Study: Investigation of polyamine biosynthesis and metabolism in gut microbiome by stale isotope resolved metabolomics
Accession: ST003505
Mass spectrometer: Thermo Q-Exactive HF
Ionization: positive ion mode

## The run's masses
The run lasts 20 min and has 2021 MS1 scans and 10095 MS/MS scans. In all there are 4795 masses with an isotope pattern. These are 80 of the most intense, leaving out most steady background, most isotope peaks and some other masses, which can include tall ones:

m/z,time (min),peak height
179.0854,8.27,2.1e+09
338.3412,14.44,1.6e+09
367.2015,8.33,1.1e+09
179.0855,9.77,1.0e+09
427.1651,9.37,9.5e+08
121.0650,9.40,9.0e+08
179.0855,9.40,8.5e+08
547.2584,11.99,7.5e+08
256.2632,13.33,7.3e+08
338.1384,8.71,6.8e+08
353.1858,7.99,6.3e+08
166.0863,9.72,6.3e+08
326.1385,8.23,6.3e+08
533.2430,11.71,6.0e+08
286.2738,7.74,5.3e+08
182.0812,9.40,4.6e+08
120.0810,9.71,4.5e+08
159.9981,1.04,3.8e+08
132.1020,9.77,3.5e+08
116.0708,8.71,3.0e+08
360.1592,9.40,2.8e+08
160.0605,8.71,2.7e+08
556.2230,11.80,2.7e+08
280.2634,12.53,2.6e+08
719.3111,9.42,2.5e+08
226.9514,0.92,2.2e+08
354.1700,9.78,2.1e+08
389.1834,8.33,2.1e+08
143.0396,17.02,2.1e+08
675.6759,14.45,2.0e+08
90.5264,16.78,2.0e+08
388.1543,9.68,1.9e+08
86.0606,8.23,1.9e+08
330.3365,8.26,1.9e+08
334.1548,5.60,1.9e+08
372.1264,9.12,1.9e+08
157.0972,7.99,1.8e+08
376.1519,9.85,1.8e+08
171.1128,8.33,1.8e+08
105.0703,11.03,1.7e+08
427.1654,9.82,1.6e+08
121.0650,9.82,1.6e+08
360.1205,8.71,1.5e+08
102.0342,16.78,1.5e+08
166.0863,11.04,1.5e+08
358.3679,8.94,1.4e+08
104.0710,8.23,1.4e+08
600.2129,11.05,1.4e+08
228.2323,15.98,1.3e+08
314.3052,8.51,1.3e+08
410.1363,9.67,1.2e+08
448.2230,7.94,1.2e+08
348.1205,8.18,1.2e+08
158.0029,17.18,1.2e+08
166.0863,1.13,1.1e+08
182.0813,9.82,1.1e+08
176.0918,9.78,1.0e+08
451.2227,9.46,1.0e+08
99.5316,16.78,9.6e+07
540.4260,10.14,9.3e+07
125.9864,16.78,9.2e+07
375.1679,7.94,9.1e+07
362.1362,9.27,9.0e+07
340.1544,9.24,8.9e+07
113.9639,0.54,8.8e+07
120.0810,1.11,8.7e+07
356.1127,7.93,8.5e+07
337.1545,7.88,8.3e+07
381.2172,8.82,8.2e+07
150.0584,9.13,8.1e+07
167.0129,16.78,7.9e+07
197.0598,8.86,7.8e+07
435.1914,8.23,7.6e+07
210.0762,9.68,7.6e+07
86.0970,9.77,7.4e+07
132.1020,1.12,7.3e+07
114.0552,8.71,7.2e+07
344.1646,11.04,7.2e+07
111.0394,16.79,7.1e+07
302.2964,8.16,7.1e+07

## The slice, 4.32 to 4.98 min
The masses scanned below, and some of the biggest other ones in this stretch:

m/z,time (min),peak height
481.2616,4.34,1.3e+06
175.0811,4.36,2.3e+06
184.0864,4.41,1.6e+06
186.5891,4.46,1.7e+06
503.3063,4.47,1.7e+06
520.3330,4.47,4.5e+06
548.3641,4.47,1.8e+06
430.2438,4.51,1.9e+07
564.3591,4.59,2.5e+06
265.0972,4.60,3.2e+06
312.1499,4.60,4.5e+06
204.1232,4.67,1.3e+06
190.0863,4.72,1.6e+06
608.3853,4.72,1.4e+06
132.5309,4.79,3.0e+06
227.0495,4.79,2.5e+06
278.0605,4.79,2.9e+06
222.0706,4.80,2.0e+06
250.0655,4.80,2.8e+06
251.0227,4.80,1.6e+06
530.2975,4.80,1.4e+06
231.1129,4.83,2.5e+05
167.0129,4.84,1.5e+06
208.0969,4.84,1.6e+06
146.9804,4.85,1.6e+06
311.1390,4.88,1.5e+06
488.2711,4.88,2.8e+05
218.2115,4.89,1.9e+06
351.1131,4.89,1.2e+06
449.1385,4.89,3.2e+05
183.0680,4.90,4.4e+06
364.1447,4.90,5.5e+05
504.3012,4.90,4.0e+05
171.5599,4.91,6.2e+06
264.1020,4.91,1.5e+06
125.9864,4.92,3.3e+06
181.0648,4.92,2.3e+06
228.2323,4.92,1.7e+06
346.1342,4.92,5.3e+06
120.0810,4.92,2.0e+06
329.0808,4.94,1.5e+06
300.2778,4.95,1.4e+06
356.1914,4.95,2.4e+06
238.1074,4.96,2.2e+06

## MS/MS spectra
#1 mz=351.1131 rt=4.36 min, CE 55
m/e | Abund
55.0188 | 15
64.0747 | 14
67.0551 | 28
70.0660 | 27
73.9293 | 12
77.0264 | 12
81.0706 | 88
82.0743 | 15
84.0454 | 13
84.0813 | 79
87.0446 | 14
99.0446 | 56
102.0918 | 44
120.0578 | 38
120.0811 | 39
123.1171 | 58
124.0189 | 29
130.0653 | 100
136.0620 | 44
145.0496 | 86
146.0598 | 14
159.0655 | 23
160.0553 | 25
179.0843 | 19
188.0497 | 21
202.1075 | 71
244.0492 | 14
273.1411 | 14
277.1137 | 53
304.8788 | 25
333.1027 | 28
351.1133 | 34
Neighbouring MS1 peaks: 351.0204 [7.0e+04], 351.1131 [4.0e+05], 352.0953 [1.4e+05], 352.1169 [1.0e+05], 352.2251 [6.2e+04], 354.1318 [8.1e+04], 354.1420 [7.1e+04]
Losses from the precursor: C2H2O3 to 277.1137. Small ions: 130.0653 C9H8N+, 123.1171 C9H15+, 99.0446 C5H7O2+, 84.0813 C5H10N+, 81.0706 C6H9+. Commonly read as 130.0653 (indole methylene), 84.0813 (lysine or pipecolate immonium), though other structures fit. No confident formula. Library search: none.

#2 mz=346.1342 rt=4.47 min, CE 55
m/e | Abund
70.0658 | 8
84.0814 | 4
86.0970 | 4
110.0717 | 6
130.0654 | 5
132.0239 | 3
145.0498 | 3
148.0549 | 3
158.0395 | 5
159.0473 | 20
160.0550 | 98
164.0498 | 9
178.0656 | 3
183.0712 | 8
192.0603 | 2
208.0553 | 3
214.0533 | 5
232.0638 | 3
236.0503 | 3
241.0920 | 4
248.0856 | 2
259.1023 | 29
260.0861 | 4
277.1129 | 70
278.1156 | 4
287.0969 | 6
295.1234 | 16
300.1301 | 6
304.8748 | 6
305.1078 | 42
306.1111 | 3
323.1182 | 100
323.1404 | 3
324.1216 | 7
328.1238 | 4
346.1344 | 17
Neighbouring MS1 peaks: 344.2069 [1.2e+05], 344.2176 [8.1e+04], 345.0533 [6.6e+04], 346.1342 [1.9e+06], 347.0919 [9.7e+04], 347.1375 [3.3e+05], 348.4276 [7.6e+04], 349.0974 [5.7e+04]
Small ions: 130.0654 C9H8N+, 110.0717 C5H8N3+, 70.0658 C4H8N+. No confident formula. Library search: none.

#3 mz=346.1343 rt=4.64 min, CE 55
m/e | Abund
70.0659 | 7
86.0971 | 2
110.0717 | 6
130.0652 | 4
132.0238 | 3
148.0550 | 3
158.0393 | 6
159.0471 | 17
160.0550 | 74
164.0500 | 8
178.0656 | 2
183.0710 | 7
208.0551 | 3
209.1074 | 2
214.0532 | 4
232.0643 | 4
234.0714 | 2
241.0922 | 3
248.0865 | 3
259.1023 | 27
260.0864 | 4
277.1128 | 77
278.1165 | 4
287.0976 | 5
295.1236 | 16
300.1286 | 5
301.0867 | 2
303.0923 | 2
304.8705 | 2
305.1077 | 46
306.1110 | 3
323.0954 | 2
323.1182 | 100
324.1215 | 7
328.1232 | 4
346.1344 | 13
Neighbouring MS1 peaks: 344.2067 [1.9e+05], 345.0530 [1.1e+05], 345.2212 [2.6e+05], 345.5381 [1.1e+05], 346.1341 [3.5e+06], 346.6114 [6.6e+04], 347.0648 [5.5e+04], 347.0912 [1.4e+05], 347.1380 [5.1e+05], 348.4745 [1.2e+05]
Small ions: 110.0717 C5H8N3+, 70.0659 C4H8N+. No confident formula. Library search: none.

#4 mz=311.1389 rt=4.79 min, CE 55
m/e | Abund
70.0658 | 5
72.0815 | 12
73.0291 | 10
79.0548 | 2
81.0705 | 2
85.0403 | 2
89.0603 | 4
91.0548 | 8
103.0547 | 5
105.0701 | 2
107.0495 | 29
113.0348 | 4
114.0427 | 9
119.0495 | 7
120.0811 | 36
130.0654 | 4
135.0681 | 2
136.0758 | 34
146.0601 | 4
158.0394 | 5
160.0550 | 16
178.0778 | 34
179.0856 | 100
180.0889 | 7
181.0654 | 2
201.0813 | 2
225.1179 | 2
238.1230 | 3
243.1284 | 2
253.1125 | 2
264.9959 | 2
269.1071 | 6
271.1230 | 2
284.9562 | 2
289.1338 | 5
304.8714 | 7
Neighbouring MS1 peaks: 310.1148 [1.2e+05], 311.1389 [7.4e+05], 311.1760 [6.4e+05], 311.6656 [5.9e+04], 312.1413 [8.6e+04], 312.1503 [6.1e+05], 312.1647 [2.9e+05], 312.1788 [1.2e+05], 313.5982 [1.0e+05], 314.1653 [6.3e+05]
Ion C18H19N2O3+, likely [M+H]+ of C18H18N2O3; structure open. A better scan would help confirm this. (p = 0.84).
Possible structures (probability): 9H-fluoren-9-ylmethyl N-(3-amino-3-oxopropyl)carbamate, NC(=O)CCNC(=O)OCC1c2ccccc2-c2ccccc21 as [M+H]+ (in silico), p=0.11; 9H-fluoren-9-ylmethyl 3-oxoazetidine-1-carboxylate, O=C1CN(C(=O)OCC2c3ccccc3-c3ccccc32)C1 as [M+NH4]+, p=0.04; other, p=0.85

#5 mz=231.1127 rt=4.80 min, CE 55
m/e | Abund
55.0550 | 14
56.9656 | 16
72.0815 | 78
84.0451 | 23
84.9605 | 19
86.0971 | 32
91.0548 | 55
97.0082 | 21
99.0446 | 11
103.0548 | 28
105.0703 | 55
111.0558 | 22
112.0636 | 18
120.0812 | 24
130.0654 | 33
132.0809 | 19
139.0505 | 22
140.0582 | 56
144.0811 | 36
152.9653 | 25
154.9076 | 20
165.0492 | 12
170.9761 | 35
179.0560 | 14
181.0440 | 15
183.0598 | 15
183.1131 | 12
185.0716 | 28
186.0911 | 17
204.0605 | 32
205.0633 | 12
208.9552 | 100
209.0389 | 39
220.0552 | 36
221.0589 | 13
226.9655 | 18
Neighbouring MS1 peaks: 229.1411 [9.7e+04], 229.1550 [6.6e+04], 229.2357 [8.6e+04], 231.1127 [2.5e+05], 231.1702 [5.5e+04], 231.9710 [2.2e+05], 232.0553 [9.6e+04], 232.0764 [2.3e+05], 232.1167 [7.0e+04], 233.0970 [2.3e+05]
Losses from the precursor: CH3NO to 186.0911, C2H6O to 185.0716. Composition C13H15N2O2+; not identified further. Another ion of the same compound would help confirm this. (p = 0.95)

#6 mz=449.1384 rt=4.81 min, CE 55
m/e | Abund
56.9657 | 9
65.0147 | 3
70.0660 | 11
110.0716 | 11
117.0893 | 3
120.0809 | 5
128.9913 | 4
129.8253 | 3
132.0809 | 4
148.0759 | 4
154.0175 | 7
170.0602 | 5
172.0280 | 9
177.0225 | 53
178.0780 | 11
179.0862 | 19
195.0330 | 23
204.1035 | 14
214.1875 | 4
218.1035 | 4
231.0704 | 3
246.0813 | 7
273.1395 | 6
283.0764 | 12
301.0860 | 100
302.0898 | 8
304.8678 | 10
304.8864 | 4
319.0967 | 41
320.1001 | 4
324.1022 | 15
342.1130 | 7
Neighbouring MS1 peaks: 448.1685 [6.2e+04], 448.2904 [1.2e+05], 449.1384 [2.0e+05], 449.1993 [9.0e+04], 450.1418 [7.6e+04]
Small ions: 120.0809 C8H10N+, 110.0716 C5H8N3+. No confident formula. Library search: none.

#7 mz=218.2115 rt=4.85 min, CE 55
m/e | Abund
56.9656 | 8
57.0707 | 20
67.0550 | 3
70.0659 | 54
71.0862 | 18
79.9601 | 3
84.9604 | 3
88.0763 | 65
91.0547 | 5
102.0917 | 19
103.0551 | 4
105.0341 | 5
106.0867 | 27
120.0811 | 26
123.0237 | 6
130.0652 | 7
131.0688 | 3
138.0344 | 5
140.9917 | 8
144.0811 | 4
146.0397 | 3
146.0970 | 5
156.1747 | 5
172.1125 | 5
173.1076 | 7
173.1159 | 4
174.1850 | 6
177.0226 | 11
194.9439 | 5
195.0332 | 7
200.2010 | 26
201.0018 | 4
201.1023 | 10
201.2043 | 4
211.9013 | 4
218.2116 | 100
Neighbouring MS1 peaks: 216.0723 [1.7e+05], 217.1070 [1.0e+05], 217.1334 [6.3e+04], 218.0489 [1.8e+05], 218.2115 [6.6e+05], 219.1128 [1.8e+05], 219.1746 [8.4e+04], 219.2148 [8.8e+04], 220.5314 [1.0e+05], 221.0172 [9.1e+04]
Losses from the precursor: H2O to 200.2010. Assigned product ions: 106.0867 C4H12NO2+, 88.0763 C4H10NO+, 70.0659 C4H8N+. Tentatively 2-[2-hydroxyethyl(octyl)amino]ethanol, CCCCCCCCN(CCO)CCO (C12H27NO2, [M+H]+). (p = 0.55).
Possible structures (probability): 2-[2-hydroxyethyl(octyl)amino]ethanol, CCCCCCCCN(CCO)CCO as [M+H]+, p=0.55; Dodecanoic acid, CCCCCCCCCCCC(=O)O as [M+NH4]+, p=0.07; other, p=0.38

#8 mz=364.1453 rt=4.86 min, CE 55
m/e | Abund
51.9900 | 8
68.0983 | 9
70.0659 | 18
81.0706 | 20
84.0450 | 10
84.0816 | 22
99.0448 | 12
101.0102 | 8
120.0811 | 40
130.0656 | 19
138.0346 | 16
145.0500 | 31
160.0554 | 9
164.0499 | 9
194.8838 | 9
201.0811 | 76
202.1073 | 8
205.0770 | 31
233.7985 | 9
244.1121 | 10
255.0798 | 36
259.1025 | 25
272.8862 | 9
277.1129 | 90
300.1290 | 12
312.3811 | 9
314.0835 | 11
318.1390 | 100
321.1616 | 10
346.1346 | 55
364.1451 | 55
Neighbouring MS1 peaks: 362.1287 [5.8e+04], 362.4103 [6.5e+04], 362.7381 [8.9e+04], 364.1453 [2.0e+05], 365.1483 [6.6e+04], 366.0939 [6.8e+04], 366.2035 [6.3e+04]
Small ions: 145.0500 C6H9O4+, 130.0656 C9H8N+, 120.0811 C8H10N+, 84.0816 C5H10N+, 81.0706 C6H9+. Commonly read as 130.0656 (indole methylene), 120.0811 (phenylalanine immonium), 84.0816 (lysine or pipecolate immonium), though other structures fit. No confident formula. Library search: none.

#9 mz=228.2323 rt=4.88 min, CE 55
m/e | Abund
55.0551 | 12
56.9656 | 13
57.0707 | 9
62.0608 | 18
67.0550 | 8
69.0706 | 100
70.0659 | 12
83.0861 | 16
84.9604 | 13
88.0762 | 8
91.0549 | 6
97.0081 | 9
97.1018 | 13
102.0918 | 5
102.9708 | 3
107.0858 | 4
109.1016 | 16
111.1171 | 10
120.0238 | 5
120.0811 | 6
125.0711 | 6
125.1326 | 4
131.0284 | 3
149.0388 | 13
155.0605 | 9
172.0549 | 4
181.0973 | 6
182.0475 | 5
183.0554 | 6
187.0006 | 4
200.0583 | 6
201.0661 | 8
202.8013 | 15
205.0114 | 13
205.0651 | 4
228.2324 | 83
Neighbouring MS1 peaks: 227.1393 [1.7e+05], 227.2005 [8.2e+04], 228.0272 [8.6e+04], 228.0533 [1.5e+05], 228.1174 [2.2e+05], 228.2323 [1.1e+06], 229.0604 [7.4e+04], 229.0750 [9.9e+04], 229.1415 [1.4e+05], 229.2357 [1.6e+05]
Ion C14H30NO+, likely [M+H]+ of C14H29NO; structure open. A better scan would help confirm this. (p = 0.79)

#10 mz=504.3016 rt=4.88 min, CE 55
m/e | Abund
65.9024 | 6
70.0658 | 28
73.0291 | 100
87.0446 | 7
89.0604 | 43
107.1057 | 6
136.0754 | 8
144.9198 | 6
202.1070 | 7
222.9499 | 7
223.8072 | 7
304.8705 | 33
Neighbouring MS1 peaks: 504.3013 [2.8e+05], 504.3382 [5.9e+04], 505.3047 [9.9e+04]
Small ions: 89.0604 C4H9O2+, 87.0446 C4H7O2+, 73.0291 C3H5O2+, 70.0658 C4H8N+. Commonly read as 89.0604 (polyethylene glycol unit), 70.0658 (proline immonium), though other structures fit. No confident formula. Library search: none.

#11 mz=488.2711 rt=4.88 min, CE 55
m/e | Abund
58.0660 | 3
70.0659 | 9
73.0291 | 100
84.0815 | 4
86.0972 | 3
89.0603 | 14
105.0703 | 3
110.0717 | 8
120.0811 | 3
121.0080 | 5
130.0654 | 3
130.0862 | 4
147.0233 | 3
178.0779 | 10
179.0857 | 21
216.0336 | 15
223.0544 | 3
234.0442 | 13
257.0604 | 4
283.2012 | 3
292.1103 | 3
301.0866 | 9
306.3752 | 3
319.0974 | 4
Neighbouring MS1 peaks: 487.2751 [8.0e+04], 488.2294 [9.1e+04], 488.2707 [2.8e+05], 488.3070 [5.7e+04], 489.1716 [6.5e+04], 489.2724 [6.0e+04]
Peaks explained: 179.0857 C14H11+, 89.0603 C4H9O2+, 73.0291 C3H5O2+. Tentatively O=C(O)CCOCCOCCOCCOCCOCCOCCOCCOCCC(=O)O (C20H38O12, [M+NH4]+). (p = 0.53).
Possible structures for C20H38O12 [M+NH4]+ (probability): O=C(O)CCOCCOCCOCCOCCOCCOCCOCCOCCC(=O)O, p=0.53; O=C(CCC(=O)OCCOCCOCCOCCO)OCCOCCOCCOCCO, p=0.05; COC(=O)COCCOCCOCCOCCOCCOCCOCCOCC(=O)OC, p=0.04; other, p=0.38

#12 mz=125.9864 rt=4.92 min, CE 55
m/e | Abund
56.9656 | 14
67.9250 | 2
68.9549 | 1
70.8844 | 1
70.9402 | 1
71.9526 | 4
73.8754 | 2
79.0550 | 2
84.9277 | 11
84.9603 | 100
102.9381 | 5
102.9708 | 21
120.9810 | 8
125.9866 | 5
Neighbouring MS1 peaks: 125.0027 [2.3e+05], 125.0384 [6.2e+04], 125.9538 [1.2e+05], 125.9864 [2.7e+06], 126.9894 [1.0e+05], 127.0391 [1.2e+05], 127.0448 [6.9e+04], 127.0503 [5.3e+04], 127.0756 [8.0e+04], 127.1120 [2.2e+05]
Likely calcium adduct ion: CaC3H4NO2+. (p = 0.65)

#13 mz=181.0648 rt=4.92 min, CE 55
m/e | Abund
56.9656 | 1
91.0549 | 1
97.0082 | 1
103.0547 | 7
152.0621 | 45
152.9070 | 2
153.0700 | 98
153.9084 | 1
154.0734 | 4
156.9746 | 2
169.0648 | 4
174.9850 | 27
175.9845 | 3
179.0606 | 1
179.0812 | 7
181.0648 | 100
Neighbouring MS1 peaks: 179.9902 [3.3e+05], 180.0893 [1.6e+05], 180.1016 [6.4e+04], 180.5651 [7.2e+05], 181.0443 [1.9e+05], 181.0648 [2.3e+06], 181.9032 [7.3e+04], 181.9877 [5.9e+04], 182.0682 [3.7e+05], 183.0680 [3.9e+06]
Losses from the precursor: CO to 153.0700. Ion C13H9O+, likely [M+H]+ of C13H8O; structure open. (p = 0.83).
Possible structures for C13H8O [M+H]+ (probability): Fluorenone, O=C1c2ccccc2-c2ccccc21, p=0.43; Phenalen-1-one, O=C1C=Cc2cccc3cccc1c23, p=0.06; other, p=0.51

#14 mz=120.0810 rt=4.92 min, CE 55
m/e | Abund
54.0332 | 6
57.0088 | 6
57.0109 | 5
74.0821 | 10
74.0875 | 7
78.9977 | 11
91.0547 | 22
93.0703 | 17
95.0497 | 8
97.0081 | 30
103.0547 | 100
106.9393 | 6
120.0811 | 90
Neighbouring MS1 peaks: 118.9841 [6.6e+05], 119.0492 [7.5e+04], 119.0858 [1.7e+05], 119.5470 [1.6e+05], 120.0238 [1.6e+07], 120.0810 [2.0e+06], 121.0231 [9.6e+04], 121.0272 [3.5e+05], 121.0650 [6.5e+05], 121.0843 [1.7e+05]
Composition C8H10N+; not identified further. Possibly formed in the source. (p = 0.99)

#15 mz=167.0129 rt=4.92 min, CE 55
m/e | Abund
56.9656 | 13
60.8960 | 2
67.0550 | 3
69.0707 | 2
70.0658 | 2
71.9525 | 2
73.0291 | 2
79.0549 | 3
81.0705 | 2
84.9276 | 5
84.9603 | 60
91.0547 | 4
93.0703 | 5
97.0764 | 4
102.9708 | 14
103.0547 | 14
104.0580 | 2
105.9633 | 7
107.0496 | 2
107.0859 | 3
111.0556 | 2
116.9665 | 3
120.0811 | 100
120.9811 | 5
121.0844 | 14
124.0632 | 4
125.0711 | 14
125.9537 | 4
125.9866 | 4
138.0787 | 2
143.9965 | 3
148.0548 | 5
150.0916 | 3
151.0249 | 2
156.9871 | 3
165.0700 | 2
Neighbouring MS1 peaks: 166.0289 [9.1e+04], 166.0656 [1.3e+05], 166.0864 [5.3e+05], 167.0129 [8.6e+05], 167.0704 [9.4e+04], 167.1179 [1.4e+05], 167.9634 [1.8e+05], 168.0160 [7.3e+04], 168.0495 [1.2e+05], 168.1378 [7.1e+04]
No confident formula. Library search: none.

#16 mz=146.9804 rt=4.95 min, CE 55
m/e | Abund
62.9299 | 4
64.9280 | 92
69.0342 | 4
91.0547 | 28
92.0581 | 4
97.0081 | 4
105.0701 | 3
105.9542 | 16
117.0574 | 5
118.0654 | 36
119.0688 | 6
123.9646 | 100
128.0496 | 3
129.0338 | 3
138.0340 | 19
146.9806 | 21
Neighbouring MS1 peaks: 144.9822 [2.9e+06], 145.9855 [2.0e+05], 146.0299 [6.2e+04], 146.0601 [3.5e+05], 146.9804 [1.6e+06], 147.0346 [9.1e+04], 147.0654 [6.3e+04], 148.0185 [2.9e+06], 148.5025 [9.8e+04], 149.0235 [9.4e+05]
Reads as inorganic or metal-containing ion. (p = 0.80)

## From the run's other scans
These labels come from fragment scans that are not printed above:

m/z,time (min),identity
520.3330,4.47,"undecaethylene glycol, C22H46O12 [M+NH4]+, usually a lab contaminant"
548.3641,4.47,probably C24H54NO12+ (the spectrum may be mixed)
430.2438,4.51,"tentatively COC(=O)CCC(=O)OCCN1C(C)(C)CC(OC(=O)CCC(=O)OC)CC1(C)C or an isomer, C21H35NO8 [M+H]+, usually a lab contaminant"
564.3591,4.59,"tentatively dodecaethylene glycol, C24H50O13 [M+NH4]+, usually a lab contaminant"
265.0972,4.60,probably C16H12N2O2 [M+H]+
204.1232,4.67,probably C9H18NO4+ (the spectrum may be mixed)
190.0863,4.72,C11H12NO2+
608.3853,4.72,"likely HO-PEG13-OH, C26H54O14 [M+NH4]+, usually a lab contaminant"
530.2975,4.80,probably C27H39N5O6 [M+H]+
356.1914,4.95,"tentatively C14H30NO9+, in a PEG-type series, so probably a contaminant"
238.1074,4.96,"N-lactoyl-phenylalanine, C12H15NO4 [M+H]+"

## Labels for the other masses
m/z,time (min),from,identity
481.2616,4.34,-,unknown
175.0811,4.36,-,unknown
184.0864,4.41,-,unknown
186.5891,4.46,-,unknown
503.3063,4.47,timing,"probably [M+H]+ of the molecule that gives 520.3330 (undecaethylene glycol), usually a lab contaminant"
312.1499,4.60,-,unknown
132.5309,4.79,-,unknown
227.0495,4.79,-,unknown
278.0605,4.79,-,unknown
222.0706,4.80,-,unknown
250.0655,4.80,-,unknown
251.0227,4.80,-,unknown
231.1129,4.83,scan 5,probably C13H15N2O2+
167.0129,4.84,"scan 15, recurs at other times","unknown (perhaps background, or a peak's tail)"
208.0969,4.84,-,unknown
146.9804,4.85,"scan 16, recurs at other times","probably an inorganic or metal-containing ion (perhaps background, or a peak's tail)"
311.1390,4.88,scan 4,probably C18H18N2O3 [M+H]+
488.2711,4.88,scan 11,"tentatively O=C(O)CCOCCOCCOCCOCCOCCOCCOCCOCCC(=O)O, C20H38O12 [M+NH4]+, usually a lab contaminant"
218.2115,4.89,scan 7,"tentatively 2-[2-hydroxyethyl(octyl)amino]ethanol, C12H27NO2 [M+H]+, usually a lab contaminant"
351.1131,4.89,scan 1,unknown
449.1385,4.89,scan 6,unknown
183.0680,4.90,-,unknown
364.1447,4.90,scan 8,unknown
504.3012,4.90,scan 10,unknown
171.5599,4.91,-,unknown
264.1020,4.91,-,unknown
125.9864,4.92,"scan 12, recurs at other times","probably a calcium adduct ion (perhaps background, or a peak's tail)"
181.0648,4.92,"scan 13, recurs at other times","probably C13H8O [M+H]+ (perhaps background, or a peak's tail)"
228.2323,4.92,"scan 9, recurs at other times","probably C14H29NO [M+H]+ (perhaps background, or a peak's tail)"
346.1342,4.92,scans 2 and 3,unknown
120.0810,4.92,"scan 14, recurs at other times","C8H10N+ (perhaps background, or a peak's tail)"
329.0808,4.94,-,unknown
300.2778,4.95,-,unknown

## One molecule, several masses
- At 4.47 min, 2 masses probably come from one molecule, undecaethylene glycol (C22H46O12), usually a lab contaminant: 520.3330 [M+NH4]+ and 503.3063 [M+H]+.